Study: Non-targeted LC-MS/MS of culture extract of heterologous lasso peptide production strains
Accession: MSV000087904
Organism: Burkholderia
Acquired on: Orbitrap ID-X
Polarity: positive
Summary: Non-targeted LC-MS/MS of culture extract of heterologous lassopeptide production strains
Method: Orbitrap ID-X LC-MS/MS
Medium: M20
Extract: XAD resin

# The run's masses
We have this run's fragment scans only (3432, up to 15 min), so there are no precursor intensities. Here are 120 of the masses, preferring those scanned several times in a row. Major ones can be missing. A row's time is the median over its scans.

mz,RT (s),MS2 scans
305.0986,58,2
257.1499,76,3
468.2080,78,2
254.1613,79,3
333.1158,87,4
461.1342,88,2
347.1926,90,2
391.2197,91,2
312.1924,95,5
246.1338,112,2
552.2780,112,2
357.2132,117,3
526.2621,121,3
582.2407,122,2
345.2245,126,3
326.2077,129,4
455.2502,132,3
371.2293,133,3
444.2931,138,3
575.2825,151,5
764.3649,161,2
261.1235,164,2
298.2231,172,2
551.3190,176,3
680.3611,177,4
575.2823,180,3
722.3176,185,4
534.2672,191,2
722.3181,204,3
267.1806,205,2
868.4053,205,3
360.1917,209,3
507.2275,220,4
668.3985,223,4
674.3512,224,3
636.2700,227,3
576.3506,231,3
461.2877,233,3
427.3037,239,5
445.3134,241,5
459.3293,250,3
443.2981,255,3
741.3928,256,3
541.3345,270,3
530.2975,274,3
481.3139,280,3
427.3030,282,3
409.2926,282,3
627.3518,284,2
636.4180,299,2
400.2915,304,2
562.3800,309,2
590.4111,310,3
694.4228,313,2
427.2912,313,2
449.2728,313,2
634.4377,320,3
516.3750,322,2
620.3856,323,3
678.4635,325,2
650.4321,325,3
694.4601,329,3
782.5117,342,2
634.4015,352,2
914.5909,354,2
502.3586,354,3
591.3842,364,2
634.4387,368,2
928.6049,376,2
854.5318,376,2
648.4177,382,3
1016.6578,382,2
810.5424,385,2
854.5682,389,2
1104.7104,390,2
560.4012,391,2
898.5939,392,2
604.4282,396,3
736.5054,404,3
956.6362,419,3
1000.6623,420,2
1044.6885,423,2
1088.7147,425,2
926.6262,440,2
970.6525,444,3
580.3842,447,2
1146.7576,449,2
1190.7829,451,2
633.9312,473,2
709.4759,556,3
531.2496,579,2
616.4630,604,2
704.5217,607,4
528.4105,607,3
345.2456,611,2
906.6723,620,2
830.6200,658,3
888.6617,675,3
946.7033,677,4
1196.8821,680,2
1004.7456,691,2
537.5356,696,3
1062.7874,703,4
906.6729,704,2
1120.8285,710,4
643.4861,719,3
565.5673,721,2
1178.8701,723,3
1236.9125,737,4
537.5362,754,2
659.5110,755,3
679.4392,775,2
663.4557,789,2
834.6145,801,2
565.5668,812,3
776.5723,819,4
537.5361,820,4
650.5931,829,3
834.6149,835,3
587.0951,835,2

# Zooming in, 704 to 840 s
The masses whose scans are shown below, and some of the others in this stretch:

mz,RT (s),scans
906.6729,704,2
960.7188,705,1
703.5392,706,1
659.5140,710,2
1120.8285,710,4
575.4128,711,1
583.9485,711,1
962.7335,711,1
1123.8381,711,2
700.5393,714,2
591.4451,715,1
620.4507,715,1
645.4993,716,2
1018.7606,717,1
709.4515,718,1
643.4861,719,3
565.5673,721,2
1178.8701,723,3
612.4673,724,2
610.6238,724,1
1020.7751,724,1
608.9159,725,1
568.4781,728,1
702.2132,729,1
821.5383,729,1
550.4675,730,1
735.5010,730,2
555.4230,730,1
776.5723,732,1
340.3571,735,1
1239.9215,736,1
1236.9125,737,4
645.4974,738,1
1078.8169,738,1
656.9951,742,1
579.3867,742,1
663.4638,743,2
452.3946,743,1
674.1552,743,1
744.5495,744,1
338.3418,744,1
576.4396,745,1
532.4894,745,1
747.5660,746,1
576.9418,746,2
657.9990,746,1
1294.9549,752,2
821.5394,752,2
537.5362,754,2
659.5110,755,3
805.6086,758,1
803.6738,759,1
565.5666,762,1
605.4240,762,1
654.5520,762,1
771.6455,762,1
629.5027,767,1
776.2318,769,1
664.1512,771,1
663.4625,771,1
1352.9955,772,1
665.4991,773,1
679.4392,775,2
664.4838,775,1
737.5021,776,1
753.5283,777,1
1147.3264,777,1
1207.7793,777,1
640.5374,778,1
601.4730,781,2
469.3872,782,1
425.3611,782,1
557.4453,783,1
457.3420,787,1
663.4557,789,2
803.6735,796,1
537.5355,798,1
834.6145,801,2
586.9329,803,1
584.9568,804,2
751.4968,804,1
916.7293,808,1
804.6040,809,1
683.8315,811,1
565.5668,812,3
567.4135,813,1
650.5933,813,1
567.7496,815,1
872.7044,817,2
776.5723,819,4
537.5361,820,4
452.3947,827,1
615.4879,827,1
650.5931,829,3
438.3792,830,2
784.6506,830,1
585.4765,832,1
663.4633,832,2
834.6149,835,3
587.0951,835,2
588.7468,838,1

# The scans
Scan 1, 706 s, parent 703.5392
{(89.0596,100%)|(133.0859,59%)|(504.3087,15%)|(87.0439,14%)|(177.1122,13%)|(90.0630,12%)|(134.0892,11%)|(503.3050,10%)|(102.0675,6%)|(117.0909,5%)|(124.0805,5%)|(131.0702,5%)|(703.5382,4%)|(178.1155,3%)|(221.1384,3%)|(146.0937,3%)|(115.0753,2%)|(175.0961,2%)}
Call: By mass alone: 117.0909 C6H13O2+, 89.0596 C4H9O2+, 87.0439 C4H7O2+. Often a marker: 89.0596 (polyethylene glycol unit); isomers are possible. No formula scored well. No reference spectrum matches.

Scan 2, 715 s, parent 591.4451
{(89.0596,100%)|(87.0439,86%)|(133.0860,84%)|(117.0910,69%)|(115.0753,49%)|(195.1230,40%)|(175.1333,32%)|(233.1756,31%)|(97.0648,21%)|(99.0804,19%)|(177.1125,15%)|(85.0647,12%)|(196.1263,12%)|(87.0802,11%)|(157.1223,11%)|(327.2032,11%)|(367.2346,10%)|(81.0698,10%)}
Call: By mass alone: 157.1223 C9H17O2+, 117.0910 C6H13O2+, 115.0753 C6H11O2+, 99.0804 C6H11O+, 97.0648 C6H9O+, 89.0596 C4H9O2+, 87.0439 C4H7O2+, 85.0647 C5H9O+, 81.0698 C6H9+. Often a marker: 89.0596 (polyethylene glycol unit); isomers are possible. Candidate ion formulas, none certain: C32H63O9+, score 0.26. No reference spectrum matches.

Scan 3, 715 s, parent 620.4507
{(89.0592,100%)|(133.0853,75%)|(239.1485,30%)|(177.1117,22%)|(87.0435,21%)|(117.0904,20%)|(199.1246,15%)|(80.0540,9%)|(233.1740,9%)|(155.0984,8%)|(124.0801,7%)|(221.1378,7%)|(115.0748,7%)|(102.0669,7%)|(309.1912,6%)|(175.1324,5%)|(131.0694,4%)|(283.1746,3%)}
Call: By mass alone: 89.0592 C4H9O2+, 87.0435 C4H7O2+. Often a marker: 89.0592 (polyethylene glycol unit); isomers are possible. No formula scored well. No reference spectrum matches.

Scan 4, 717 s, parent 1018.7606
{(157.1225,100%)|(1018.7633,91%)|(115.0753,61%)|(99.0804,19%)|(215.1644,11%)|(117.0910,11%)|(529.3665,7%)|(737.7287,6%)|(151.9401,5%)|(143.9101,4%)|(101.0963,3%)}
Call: By mass alone: 157.1225 C9H17O2+, 117.0910 C6H13O2+, 115.0753 C6H11O2+, 99.0804 C6H11O+. No formula scored well. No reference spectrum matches.

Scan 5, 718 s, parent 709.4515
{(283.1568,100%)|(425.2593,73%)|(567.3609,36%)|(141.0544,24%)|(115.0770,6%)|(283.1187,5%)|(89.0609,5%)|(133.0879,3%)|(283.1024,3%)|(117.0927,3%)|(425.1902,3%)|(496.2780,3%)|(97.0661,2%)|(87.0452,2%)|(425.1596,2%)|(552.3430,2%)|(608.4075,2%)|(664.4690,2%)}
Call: Tentative composition C34H70KO12+. This ion alone may not settle the call.

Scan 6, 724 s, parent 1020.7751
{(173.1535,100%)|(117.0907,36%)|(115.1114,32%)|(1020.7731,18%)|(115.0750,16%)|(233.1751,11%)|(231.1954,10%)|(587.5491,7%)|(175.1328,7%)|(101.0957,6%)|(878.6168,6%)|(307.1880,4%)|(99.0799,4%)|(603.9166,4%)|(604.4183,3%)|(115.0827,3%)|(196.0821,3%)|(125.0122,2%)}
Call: Tentative composition C52H110NO17+. Estimated probability 0.64.
Annotated peaks:
- 1020.7731 = precursor
- 233.1751 = C12H25O4+
- 231.1954 = C13H27O3+
- 175.1328 = C9H19O3+
- 173.1535 = C10H21O2+
- 117.0907 = C6H13O2+
- 115.1114 = C7H15O+
- 115.0750 = C6H11O2+
- 101.0957 = C6H13O+
- 99.0799 = C6H11O+
Possible structures for C52H106O17 [M+NH4]+ (probability):
- CCCCOCC(C)OCC(C)OCC(C)OCC(C)OCC(C)OCC(C)OCC(C)OCC(C)OCC(C)OCC(C)OCC(C)OCC(C)OCC(C)OCC(C)OCC(C)OCC(C)O: 0.48
- not listed: 0.52

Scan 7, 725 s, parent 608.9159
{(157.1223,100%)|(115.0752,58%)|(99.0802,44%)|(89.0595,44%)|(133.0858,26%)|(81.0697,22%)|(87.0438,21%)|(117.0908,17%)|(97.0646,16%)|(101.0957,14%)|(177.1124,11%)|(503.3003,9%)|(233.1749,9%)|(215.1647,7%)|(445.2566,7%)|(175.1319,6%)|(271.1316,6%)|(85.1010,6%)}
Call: By mass alone: 157.1223 C9H17O2+, 115.0752 C6H11O2+, 99.0802 C6H11O+, 89.0595 C4H9O2+, 87.0438 C4H7O2+, 85.1010 C6H13+, 81.0697 C6H9+. Often a marker: 89.0595 (polyethylene glycol unit); isomers are possible. No formula scored well. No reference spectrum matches.

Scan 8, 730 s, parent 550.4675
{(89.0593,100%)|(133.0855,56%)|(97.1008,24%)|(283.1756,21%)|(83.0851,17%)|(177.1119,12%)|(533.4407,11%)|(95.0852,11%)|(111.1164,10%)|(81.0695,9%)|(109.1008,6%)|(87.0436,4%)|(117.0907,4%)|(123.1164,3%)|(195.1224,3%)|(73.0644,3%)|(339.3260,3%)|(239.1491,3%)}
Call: [M+NH4]+ of C30H60O7; a weak lead is CCCCCCCCC=CCCCCCCCCOCCOCCOCCOCCOCCOCCO or something close to it. Estimated probability 0.57. Class: Organooxygen compounds.
Annotated peaks:
- 533.4407 = C30H61O7+ (loss of NH3)
- 283.1756 = C12H27O7+
- 111.1164 = C8H15+
- 109.1008 = C8H13+
- 97.1008 = C7H13+
- 95.0852 = C7H11+
- 83.0851 = C6H11+
- 81.0695 = C6H9+

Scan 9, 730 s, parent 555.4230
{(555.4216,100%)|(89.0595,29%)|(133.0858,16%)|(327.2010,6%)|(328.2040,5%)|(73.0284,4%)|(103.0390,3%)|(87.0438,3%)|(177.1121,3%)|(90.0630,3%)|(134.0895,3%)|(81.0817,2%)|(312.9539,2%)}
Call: Comes out with scan 8, and together they fit one molecule, C30H60O7, as [M+NH4]+ there and [M+Na]+ here. [M+Na]+ of C30H60O7; a weak lead is CCCCCCCCC=CCCCCCCCCOCCOCCOCCOCCOCCOCCO or something close to it. Estimated probability 0.52. Class: Organooxygen compounds. This ion alone may not settle the call.
Annotated peaks:
- 555.4216 = precursor
- 103.0390 = C4H7O3+
- 87.0438 = C4H7O2+
- 73.0284 = C3H5O2+

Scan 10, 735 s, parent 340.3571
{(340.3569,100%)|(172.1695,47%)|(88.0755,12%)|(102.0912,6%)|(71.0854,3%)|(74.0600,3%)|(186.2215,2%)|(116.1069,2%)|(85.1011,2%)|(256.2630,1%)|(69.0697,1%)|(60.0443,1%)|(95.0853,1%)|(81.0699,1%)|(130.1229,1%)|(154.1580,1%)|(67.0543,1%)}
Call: C22H46NO+; most likely C22H45NO as [M+H]+. No structure assigned. Estimated probability 0.99. Class: Fatty Acyls.
Annotated peaks:
- 340.3569 = precursor
- 186.2215 = C12H28N+
- 172.1695 = C10H22NO+
- 102.0912 = C5H12NO+
- 88.0755 = C4H10NO+
- 74.0600 = C3H8NO+
- 71.0854 = C5H11+

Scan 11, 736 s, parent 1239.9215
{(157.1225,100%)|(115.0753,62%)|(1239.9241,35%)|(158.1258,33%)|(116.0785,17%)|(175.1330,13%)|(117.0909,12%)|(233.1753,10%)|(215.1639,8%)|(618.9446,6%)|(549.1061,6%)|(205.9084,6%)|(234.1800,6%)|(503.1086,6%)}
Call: By mass alone: 157.1225 C9H17O2+, 117.0909 C6H13O2+, 115.0753 C6H11O2+. No formula scored well. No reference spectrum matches.

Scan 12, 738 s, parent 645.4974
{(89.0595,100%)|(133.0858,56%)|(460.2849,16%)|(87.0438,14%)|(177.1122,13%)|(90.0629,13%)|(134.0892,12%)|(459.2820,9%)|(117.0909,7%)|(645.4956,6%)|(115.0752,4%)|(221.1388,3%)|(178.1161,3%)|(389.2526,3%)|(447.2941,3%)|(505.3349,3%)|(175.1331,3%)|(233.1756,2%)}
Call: C32H70NO11+; most likely C32H66O11 as [M+NH4]+. No structure assigned. Estimated probability 0.79. Class: Organooxygen compounds. The selected precursor is its M+1 isotope peak.

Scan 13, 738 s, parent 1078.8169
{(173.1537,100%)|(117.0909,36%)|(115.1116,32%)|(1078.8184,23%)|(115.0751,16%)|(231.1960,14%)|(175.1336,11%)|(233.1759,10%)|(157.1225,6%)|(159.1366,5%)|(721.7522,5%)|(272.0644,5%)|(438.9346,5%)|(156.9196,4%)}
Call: By mass alone: 173.1537 C10H21O2+, 157.1225 C9H17O2+, 117.0909 C6H13O2+, 115.1116 C7H15O+. No formula scored well. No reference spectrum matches.

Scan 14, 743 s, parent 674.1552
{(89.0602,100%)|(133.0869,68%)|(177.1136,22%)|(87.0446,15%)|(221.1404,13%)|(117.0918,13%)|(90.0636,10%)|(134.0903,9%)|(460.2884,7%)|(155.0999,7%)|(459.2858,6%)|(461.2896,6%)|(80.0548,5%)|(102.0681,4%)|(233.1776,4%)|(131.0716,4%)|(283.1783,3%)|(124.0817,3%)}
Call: By mass alone: 89.0602 C4H9O2+, 87.0446 C4H7O2+. Often a marker: 89.0602 (polyethylene glycol unit); isomers are possible. No formula scored well. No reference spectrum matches.

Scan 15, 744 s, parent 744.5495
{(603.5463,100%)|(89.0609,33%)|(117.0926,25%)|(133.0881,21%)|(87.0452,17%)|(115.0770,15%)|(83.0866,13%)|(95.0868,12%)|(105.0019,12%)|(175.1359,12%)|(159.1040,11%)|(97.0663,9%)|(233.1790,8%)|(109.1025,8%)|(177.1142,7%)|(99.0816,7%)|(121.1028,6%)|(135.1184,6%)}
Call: Likely the lipid PE 36:2 (C41H78NO8P, [M+H]+). Estimated probability 0.74.
Annotated peaks:
- 603.5463 = C36H76O4P+
- 175.1359 = C12H17N+•
- 159.1040 = C11H13N+•

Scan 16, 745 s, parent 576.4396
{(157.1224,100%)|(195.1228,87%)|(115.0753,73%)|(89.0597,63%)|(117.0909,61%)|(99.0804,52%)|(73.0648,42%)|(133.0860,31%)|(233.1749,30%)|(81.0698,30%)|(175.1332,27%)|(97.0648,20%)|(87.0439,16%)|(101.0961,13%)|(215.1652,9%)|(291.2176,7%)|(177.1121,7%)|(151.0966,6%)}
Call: By mass alone: 157.1224 C9H17O2+, 117.0909 C6H13O2+, 115.0753 C6H11O2+, 101.0961 C6H13O+, 99.0804 C6H11O+, 97.0648 C6H9O+, 89.0597 C4H9O2+, 87.0439 C4H7O2+, 81.0698 C6H9+, 73.0648 C4H9O+. Often a marker: 89.0597 (polyethylene glycol unit); isomers are possible. No formula scored well. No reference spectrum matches.

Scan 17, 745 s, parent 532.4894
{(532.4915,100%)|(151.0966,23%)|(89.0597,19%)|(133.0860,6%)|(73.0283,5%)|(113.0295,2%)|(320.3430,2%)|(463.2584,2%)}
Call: By mass alone: 151.0966 C6H15O4+, 89.0597 C4H9O2+, 73.0283 C3H5O2+. Often a marker: 89.0597 (polyethylene glycol unit); isomers are possible. No formula scored well. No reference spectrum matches.

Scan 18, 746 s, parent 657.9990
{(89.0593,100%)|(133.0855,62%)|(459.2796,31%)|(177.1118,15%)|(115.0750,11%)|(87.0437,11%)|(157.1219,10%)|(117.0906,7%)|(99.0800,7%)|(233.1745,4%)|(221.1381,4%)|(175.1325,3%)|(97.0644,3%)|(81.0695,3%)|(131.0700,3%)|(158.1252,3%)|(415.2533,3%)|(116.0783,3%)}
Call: By mass alone: 89.0593 C4H9O2+, 87.0437 C4H7O2+. Often a marker: 89.0593 (polyethylene glycol unit); isomers are possible. No formula scored well. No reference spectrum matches.

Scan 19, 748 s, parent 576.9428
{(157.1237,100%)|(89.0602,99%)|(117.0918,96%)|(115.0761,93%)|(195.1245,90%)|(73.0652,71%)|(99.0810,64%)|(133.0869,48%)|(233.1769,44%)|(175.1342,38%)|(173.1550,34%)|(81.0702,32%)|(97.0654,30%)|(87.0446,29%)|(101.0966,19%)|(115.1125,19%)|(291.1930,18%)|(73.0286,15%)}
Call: By mass alone: 115.0761 C6H11O2+, 101.0966 C6H13O+, 99.0810 C6H11O+, 97.0654 C6H9O+, 89.0602 C4H9O2+, 87.0446 C4H7O2+, 81.0702 C6H9+, 73.0652 C4H9O+, 73.0286 C3H5O2+. Often a marker: 89.0602 (polyethylene glycol unit); isomers are possible. No formula scored well. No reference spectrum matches.

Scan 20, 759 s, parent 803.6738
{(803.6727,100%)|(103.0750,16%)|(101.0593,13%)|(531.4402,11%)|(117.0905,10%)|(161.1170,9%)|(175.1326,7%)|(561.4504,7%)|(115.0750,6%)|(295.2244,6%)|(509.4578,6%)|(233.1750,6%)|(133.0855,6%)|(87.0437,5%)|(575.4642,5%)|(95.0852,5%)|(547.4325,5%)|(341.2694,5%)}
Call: Tentative composition C48H92NaO7+.
Annotated peaks:
- 803.6727 = precursor
- 575.4642 = C34H64NaO5+
- 561.4504 = C33H62NaO5+
- 547.4325 = C32H60NaO5+
- 531.4402 = C32H60NaO4+
- 509.4578 = C32H61O4+
- 341.2694 = C20H37O4+
- 295.2244 = C16H32NaO3+
- 233.1750 = C12H25O4+
- 175.1326 = C9H19O3+
- 161.1170 = C8H17O3+
- 117.0905 = C6H13O2+
- 115.0750 = C6H11O2+
- 103.0750 = C5H11O2+
- 101.0593 = C5H9O2+
- 95.0852 = C7H11+
- 87.0437 = C4H7O2+

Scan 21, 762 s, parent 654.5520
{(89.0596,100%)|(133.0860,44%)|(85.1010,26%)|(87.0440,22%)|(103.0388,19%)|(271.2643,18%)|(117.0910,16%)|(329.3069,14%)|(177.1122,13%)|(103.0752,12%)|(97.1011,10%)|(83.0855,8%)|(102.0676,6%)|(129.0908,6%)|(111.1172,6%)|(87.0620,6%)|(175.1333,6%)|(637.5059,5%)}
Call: C35H76NO9+; most likely C35H72O9 as [M+NH4]+. No structure assigned. Estimated probability 0.95. Class: Organooxygen compounds.
Annotated peaks:
- 329.3069 = C23H39N+•
- 271.2643 = C17H35O2+
- 175.1333 = C9H19O3+
- 129.0908 = C7H13O2+
- 117.0910 = C6H13O2+
- 111.1172 = C8H15+
- 103.0752 = C5H11O2+
- 103.0388 = C4H7O3+
- 97.1011 = C7H13+
- 87.0440 = C4H7O2+
- 85.1010 = C6H13+
- 83.0855 = C6H11+
Possible structures for C35H72O9 [M+NH4]+ (probability):
- CCCCCCCCCCCCCCCOCCOCCOCCOCCOCCOCCOCCOCCOCCCC: 0.18
- not listed: 0.82

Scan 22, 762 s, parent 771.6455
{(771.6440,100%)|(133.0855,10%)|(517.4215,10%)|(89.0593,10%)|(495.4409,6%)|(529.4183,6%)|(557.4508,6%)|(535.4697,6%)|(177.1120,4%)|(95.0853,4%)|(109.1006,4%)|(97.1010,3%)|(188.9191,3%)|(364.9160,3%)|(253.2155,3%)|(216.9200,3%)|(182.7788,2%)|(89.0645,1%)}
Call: By mass alone: 109.1006 C8H13+, 97.1010 C7H13+, 95.0853 C7H11+, 89.0593 C4H9O2+. Often a marker: 89.0593 (polyethylene glycol unit); isomers are possible. No formula scored well. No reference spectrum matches.

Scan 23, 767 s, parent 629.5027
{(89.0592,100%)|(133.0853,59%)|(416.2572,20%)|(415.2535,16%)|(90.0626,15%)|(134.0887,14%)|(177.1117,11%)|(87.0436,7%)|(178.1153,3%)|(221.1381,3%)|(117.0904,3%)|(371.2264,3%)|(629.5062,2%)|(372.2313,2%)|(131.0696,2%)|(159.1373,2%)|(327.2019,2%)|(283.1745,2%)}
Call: Tentative composition C32H70NO10+. The selected precursor is its M+1 isotope peak. Estimated probability 0.65.

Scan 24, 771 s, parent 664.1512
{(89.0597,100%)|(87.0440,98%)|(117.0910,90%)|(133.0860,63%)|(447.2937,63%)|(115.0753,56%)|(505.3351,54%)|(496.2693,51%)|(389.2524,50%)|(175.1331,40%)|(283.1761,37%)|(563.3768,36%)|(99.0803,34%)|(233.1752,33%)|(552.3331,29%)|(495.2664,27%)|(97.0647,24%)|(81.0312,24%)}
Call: By mass alone: 117.0910 C6H13O2+, 115.0753 C6H11O2+, 99.0803 C6H11O+, 97.0647 C6H9O+, 89.0597 C4H9O2+, 87.0440 C4H7O2+. Often a marker: 89.0597 (polyethylene glycol unit); isomers are possible. Candidate ion formulas, none certain: C29H30NO17+, score 0.26. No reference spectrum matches.

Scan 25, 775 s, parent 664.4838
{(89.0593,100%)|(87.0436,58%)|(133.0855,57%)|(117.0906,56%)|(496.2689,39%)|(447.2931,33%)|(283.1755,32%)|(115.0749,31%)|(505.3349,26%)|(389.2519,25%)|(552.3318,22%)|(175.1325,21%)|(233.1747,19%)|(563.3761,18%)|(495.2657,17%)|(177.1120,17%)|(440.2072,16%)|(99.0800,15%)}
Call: By mass alone: 89.0593 C4H9O2+, 87.0436 C4H7O2+. Often a marker: 89.0593 (polyethylene glycol unit); isomers are possible. No formula scored well. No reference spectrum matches.

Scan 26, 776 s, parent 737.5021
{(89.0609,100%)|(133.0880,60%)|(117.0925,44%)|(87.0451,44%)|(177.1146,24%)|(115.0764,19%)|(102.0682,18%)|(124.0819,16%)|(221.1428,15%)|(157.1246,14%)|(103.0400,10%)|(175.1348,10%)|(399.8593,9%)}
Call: Ion formula C36H74NaO13+; adduct and structure open. This ion alone may not settle the call.

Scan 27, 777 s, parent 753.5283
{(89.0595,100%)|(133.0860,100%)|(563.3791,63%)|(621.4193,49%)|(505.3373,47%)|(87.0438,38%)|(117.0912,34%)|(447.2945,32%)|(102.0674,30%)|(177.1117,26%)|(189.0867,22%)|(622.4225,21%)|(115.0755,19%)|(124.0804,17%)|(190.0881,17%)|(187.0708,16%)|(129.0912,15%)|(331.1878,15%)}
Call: By mass alone: 129.0912 C7H13O2+, 117.0912 C6H13O2+, 115.0755 C6H11O2+, 89.0595 C4H9O2+, 87.0438 C4H7O2+. Often a marker: 89.0595 (polyethylene glycol unit); isomers are possible. No formula scored well. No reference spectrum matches.

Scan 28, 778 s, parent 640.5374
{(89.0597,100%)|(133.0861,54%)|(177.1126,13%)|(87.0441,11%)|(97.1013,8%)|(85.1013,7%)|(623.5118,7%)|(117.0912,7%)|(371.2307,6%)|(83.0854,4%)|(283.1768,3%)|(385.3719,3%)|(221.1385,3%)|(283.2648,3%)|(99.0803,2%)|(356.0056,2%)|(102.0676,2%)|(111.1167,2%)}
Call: [M+NH4]+ of C34H70O9; a weak lead is CCCCCCCCCCCCCCCCCCOCCOCCOCCOCCOCCOCCOCCOCCO or something close to it. Estimated probability 0.62. Class: Organooxygen compounds.
Annotated peaks:
- 623.5118 = C34H71O9+ (loss of NH3)
- 117.0912 = C6H13O2+
- 97.1013 = C7H13+
- 87.0441 = C4H7O2+
- 85.1013 = C6H13+

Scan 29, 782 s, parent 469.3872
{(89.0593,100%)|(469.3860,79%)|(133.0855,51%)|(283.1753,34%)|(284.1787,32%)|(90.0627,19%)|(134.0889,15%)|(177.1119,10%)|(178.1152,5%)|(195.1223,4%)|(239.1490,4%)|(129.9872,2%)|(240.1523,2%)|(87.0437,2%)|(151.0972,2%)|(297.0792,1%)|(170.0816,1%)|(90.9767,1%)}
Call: C26H54NaO5+; most likely C26H54O5 as [M+Na]+. No structure assigned. Estimated probability 0.87. Class: Organooxygen compounds. This ion alone may not settle the call.

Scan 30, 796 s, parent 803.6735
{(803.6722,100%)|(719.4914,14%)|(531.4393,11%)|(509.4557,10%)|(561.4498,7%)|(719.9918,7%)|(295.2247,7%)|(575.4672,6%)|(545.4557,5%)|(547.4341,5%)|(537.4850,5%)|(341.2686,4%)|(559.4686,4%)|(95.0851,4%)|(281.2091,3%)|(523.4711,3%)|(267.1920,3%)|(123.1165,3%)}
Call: By mass alone: 123.1165 C9H15+, 95.0851 C7H11+. No formula scored well. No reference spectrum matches.

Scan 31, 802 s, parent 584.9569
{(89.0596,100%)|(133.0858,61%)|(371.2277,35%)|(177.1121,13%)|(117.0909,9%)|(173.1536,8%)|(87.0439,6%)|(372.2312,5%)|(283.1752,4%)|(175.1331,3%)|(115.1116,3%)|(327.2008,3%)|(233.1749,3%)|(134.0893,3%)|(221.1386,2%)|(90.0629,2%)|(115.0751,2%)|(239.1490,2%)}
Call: By mass alone: 173.1536 C10H21O2+, 117.0909 C6H13O2+, 89.0596 C4H9O2+, 87.0439 C4H7O2+. Often a marker: 89.0596 (polyethylene glycol unit); isomers are possible. No formula scored well. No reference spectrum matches.

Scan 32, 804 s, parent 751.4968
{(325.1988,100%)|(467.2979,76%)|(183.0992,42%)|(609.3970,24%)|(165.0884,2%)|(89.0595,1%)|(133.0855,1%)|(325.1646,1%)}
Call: Candidate ion formulas, none certain: C40H72NaO11+, score 0.21. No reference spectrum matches.

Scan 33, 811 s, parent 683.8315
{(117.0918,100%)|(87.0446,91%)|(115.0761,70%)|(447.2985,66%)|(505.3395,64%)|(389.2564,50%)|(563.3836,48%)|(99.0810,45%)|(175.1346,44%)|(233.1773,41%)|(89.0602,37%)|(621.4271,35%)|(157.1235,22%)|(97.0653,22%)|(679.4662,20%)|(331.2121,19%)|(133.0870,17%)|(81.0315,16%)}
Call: By mass alone: 99.0810 C6H11O+, 97.0653 C6H9O+, 89.0602 C4H9O2+, 87.0446 C4H7O2+. Often a marker: 89.0602 (polyethylene glycol unit); isomers are possible. No formula scored well. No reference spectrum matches.

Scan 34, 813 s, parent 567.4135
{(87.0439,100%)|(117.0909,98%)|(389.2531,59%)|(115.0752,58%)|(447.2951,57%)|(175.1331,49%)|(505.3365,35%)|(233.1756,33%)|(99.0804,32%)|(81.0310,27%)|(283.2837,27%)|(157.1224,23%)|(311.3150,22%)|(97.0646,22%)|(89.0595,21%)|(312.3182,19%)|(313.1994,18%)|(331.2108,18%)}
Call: By mass alone: 157.1224 C9H17O2+, 117.0909 C6H13O2+, 115.0752 C6H11O2+, 99.0804 C6H11O+, 97.0646 C6H9O+, 89.0595 C4H9O2+, 87.0439 C4H7O2+. Often a marker: 89.0595 (polyethylene glycol unit); isomers are possible. No formula scored well. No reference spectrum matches.

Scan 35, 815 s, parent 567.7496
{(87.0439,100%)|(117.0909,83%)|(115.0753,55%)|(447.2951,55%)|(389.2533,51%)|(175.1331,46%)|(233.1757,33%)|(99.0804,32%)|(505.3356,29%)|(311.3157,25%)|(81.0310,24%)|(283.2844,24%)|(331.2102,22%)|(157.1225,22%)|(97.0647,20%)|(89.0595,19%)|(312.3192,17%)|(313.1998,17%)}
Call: By mass alone: 157.1225 C9H17O2+, 117.0909 C6H13O2+, 115.0753 C6H11O2+, 99.0804 C6H11O+, 97.0647 C6H9O+, 89.0595 C4H9O2+, 87.0439 C4H7O2+. Often a marker: 89.0595 (polyethylene glycol unit); isomers are possible. No formula scored well. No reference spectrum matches.

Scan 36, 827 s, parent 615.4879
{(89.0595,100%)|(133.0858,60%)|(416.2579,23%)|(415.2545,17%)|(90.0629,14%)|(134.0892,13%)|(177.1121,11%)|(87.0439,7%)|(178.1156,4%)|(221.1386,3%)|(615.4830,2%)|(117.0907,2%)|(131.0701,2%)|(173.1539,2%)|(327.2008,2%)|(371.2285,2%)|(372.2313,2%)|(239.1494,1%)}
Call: Tentative composition C31H68NO10+. The selected precursor is its M+1 isotope peak. Estimated probability 0.73.

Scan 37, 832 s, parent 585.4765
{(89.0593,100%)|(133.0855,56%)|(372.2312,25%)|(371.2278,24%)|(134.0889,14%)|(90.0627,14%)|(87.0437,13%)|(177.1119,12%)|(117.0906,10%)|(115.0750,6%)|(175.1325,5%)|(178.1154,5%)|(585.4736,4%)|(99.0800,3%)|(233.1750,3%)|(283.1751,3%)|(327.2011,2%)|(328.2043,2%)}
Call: [M+NH4]+ of C30H62O9; a weak lead is CCCCCCCCCCCCCCOCCOCCOCCOCCOCCOCCOCCOCCO or something close to it. The selected precursor is its M+1 isotope peak. Estimated probability 0.50.

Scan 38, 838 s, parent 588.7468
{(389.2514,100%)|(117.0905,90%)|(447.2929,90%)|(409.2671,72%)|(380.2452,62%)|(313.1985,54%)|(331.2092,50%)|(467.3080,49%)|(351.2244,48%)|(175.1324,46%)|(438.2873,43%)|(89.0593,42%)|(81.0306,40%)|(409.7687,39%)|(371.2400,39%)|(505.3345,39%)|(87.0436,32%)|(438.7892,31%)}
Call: By mass alone: 89.0593 C4H9O2+, 87.0436 C4H7O2+. Often a marker: 89.0593 (polyethylene glycol unit); isomers are possible. No formula scored well. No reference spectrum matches.

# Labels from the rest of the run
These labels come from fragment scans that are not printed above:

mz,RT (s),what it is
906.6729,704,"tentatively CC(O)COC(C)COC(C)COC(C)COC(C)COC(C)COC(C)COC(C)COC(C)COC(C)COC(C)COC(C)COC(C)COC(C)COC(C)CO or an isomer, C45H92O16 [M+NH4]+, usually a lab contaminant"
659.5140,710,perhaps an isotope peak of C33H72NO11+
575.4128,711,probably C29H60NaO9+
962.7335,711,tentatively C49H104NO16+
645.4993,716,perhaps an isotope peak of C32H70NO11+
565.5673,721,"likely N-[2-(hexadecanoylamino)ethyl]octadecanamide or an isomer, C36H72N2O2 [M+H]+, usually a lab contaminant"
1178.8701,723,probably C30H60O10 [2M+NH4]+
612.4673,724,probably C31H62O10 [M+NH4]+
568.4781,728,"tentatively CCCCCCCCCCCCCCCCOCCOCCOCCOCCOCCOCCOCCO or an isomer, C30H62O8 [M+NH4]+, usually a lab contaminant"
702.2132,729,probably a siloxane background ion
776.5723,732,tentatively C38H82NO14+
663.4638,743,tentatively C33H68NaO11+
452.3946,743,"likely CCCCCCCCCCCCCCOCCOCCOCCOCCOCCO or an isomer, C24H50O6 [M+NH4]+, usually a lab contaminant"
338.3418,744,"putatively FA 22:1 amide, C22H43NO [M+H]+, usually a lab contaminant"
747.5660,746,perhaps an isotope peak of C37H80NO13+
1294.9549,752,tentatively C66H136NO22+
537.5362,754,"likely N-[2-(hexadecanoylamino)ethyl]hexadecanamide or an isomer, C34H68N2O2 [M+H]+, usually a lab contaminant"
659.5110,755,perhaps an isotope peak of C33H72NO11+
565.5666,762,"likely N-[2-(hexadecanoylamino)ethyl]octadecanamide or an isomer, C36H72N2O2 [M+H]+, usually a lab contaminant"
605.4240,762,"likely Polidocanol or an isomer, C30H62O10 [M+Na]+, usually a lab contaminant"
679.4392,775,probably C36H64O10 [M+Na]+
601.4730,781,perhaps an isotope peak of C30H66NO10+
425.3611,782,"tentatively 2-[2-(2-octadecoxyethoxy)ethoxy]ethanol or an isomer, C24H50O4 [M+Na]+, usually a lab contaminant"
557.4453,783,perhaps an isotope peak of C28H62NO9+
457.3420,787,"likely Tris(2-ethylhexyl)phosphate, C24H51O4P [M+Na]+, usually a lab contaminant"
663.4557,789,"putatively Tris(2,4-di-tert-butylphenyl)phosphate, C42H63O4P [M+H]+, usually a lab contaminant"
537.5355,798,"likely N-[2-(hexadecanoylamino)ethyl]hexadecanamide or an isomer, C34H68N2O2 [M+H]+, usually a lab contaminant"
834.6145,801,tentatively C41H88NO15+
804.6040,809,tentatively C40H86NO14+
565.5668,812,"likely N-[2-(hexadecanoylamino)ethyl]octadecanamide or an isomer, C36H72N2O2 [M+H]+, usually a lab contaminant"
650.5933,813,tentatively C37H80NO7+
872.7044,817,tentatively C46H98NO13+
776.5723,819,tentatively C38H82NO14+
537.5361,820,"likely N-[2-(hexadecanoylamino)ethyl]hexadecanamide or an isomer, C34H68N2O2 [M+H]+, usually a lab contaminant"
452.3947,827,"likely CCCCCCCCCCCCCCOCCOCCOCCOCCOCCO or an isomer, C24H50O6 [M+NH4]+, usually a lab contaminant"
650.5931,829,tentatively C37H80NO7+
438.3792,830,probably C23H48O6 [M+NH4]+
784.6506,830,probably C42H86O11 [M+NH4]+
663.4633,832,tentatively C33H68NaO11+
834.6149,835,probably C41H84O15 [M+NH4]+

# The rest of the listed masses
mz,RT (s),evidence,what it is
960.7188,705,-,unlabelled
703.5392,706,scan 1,unlabelled
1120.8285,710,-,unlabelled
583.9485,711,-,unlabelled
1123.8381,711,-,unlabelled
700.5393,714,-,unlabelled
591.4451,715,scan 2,unlabelled
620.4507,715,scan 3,unlabelled
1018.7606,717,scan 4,unlabelled
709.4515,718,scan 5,tentatively C34H70KO12+
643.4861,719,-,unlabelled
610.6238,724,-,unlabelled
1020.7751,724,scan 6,tentatively C52H110NO17+
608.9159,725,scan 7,unlabelled
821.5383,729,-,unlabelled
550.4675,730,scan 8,"tentatively CCCCCCCCC=CCCCCCCCCOCCOCCOCCOCCOCCOCCO or an isomer, C30H60O7 [M+NH4]+, usually a lab contaminant"
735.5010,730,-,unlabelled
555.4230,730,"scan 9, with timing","probably [M+Na]+ of the molecule that gives 550.4675 (tentatively CCCCCCCCC=CCCCCCCCCOCCOCCOCCOCCOCCOCCO or an isomer), usually a lab contaminant"
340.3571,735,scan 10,probably C22H45NO [M+H]+
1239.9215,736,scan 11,unlabelled
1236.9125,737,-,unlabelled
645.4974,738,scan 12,perhaps an isotope peak of C32H70NO11+
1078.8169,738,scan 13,unlabelled
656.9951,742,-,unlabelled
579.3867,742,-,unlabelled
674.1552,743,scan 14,unlabelled
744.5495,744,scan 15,"likely PE 36:2, C41H78NO8P [M+H]+"
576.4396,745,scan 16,unlabelled
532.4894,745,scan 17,unlabelled
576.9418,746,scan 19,unlabelled
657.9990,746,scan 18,unlabelled
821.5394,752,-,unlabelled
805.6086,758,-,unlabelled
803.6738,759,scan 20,tentatively C48H92NaO7+
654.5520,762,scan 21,probably C35H72O9 [M+NH4]+
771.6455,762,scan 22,unlabelled
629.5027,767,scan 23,perhaps an isotope peak of C32H70NO10+
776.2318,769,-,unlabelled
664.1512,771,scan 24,unlabelled
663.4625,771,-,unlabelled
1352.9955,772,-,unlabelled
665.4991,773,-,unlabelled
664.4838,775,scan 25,unlabelled
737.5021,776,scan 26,probably C36H74NaO13+
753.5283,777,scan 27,unlabelled
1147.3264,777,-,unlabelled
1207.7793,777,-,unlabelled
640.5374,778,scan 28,"tentatively CCCCCCCCCCCCCCCCCCOCCOCCOCCOCCOCCOCCOCCOCCO or an isomer, C34H70O9 [M+NH4]+, usually a lab contaminant"
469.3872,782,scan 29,probably C26H54O5 [M+Na]+
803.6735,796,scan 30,unlabelled
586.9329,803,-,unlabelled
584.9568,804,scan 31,unlabelled
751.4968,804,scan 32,unlabelled
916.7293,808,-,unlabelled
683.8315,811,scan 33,unlabelled
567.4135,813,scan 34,unlabelled
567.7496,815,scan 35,unlabelled
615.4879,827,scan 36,perhaps an isotope peak of C31H68NO10+
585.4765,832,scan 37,perhaps an isotope peak of C30H66NO9+
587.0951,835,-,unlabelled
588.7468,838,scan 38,unlabelled

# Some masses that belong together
- At 730 s, 2 masses probably come from one molecule, tentatively CCCCCCCCC=CCCCCCCCCOCCOCCOCCOCCOCCOCCO or an isomer (C30H60O7), usually a lab contaminant: 550.4675 [M+NH4]+ and 555.4230 [M+Na]+.